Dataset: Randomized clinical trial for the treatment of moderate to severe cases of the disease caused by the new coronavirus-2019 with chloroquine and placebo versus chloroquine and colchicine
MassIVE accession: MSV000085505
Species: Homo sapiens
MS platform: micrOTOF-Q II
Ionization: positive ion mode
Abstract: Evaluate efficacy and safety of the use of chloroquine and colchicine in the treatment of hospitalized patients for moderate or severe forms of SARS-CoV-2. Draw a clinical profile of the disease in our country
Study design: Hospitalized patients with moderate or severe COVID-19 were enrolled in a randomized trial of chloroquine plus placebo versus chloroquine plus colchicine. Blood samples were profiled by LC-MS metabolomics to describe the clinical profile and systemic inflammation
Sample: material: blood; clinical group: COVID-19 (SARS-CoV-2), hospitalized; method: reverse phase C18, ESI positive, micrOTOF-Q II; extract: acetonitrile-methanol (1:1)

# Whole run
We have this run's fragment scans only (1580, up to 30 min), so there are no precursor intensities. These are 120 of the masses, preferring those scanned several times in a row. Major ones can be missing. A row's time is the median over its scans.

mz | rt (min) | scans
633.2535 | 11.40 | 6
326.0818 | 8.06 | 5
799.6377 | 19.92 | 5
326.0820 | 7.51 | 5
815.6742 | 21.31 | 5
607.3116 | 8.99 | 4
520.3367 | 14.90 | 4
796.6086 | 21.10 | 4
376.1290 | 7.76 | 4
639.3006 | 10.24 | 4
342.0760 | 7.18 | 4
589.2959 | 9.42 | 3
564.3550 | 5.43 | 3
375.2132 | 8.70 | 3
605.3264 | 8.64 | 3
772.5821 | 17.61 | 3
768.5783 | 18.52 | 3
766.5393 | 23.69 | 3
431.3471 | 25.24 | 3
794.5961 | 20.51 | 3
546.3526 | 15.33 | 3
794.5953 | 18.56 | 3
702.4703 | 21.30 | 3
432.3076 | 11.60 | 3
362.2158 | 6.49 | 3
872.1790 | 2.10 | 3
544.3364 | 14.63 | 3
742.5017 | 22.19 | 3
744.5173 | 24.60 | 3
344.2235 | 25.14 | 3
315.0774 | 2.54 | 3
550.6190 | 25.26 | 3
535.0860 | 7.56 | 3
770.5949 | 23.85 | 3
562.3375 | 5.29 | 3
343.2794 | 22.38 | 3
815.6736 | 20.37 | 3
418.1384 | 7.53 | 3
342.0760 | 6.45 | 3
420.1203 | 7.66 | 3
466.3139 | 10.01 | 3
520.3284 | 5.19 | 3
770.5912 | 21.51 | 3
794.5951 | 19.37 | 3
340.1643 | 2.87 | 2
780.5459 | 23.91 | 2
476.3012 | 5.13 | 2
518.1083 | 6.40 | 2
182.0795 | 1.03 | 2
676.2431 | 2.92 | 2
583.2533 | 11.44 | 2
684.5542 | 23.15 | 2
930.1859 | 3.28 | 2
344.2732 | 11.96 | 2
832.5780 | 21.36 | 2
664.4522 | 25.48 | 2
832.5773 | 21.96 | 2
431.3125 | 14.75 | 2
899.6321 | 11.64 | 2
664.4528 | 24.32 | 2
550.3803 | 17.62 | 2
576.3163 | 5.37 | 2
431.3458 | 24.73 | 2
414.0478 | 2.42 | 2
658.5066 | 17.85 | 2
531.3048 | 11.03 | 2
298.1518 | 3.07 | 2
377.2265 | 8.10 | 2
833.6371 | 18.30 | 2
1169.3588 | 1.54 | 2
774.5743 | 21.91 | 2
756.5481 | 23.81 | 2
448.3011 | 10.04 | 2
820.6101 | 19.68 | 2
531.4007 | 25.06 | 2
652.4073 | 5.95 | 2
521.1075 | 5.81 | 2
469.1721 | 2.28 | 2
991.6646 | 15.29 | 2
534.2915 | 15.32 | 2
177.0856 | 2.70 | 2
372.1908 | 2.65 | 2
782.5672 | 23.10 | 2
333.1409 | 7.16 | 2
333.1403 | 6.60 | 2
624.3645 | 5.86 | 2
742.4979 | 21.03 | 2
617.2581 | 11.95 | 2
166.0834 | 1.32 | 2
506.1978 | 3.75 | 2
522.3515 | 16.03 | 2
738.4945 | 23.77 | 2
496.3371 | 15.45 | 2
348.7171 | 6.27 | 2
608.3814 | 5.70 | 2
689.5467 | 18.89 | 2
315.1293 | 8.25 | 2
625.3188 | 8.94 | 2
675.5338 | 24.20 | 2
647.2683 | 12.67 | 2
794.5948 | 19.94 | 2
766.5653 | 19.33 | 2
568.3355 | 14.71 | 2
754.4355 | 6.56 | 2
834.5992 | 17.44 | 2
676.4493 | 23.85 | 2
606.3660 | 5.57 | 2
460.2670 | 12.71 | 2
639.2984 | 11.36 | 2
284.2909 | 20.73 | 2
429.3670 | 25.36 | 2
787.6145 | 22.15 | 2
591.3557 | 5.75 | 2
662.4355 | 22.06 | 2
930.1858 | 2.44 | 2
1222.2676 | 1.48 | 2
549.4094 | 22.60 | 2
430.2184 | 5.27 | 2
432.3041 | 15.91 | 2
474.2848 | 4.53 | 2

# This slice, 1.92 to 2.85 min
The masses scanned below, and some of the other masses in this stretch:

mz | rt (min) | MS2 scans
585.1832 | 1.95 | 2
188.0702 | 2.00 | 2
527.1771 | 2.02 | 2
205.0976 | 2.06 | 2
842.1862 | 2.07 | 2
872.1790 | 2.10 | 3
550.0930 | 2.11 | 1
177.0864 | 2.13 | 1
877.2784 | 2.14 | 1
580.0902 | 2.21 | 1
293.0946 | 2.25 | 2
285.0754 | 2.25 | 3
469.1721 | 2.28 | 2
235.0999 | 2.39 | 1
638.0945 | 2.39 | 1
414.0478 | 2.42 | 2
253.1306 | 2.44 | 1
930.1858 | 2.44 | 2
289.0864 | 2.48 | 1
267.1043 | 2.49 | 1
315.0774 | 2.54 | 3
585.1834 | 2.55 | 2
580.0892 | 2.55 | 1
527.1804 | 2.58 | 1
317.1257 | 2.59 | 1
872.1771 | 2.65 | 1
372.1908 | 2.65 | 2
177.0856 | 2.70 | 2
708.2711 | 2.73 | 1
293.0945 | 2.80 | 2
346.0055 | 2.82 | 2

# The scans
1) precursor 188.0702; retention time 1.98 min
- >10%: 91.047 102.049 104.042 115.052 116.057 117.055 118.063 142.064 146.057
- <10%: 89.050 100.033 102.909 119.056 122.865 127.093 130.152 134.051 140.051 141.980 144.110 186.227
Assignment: Ion formula C11H10NO2+; adduct and structure open. Much of the strong signal is not assigned to this ion.

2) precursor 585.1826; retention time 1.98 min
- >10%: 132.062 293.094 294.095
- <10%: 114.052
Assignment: Ion formula C20H33N4O16+; adduct and structure open. Likely class: Carboxylic acids and derivatives.

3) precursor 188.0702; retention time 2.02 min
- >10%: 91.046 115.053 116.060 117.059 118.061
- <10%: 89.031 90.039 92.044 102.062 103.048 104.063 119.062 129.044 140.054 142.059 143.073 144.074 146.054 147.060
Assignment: Ion formula C11H10NO2+; adduct and structure open.
Annotated peaks:
  115.053 C9H7+ (C2H3NO2 lost)

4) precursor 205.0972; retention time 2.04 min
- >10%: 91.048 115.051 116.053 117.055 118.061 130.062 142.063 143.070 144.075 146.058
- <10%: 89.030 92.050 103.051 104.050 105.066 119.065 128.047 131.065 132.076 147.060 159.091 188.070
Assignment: Ion formula C11H13N2O2+; adduct and structure open. Another ion of the same compound would help confirm this. Much of the strong signal is not assigned to this ion.

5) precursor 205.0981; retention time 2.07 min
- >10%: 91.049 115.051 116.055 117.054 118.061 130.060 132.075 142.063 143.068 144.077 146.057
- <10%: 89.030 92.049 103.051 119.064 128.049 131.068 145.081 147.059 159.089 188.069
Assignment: Tentative composition C11H13N2O2+. Another ion of the same compound would help confirm this. Much of the strong signal is not assigned to this ion.

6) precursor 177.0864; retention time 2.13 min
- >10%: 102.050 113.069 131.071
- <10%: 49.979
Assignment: Tentative composition C6H13N2O4+. Much of the strong signal is not assigned to this ion.

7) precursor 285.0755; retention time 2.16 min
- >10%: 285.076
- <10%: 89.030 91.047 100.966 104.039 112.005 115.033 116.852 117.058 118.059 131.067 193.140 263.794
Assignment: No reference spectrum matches. No formula scored well.

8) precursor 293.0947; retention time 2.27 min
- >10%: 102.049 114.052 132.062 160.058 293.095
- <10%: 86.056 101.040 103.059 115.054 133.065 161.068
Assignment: Tentative composition C10H17N2O8+. This scan alone may not settle the call.

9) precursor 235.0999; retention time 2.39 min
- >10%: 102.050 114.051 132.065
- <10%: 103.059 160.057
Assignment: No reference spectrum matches. Tentative formulas, best first: C11H15N4S+, score 0.12; C10H19O4S+, score 0.10.

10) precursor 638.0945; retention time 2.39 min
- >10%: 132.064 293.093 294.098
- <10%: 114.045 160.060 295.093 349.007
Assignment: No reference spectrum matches. Tentative formulas, best first: C26H24NO18+, score 0.19. Low-mass fragments fit 132.064 C5H10NO3+.

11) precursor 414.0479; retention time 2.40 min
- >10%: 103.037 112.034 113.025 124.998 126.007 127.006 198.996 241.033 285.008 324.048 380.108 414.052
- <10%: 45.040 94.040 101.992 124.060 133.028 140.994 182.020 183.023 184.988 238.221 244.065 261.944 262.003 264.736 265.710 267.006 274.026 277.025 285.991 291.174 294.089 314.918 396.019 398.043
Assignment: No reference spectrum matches. No formula scored well. Losses from the precursor: C5H7NO3 to 285.008. Low-mass fragments fit 103.037 C4H7O3+.

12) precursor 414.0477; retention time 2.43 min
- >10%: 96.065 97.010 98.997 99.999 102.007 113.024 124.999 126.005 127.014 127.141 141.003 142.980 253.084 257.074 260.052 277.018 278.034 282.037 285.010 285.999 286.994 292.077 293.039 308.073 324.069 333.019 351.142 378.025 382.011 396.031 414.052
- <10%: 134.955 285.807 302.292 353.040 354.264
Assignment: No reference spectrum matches. No formula scored well. Losses from the precursor: 2 H2O to 378.025. Low-mass fragments fit 113.024 C5H5O3+.

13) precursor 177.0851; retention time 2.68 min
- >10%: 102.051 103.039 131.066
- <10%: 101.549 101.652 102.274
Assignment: Tentative composition C6H13N2O4+. This scan alone may not settle the call. Much of the strong signal is not assigned to this ion.

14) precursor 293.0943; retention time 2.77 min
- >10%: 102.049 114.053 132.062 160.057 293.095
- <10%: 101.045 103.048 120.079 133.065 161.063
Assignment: Tentative composition C10H17N2O8+. This scan alone may not settle the call.

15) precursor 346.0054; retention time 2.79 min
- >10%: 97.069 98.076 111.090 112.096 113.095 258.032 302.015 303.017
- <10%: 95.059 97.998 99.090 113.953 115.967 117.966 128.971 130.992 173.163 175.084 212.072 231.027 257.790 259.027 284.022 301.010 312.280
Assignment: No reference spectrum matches. No formula scored well. Losses from the precursor: CO2 to 302.015. Low-mass fragments fit 99.090 C5H11N2+.

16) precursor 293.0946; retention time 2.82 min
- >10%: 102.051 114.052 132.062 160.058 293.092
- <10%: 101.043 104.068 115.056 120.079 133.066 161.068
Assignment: Ion formula C10H17N2O8+; adduct and structure open. This scan alone may not settle the call.

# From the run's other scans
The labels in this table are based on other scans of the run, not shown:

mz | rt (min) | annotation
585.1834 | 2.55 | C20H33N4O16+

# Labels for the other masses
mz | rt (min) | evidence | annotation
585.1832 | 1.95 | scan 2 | C20H33N4O16+
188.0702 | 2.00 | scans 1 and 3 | probably C11H10NO2+ (the spectrum may be mixed)
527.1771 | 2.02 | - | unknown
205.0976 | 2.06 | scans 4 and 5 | probably C11H13N2O2+ (the spectrum may be mixed)
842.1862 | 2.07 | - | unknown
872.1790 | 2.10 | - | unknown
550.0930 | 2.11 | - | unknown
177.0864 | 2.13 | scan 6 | tentatively C6H13N2O4+ (the spectrum may be mixed)
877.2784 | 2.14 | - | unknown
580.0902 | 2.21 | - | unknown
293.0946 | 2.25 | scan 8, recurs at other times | tentatively C10H17N2O8+ (perhaps background, or a peak's tail)
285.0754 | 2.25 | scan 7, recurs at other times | unknown (perhaps background, or a peak's tail)
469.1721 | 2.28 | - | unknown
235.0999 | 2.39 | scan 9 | unknown
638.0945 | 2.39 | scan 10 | unknown
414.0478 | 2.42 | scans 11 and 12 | unknown
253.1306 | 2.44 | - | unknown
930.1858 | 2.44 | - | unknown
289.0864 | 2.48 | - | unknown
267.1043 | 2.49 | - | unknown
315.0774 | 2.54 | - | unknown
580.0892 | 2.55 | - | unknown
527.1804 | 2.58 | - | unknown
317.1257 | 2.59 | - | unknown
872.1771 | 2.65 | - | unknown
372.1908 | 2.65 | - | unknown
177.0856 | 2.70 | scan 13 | tentatively C6H13N2O4+ (the spectrum may be mixed)
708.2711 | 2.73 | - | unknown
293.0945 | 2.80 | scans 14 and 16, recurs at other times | tentatively C10H17N2O8+ (perhaps background, or a peak's tail)
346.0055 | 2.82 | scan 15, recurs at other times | unknown (perhaps background, or a peak's tail)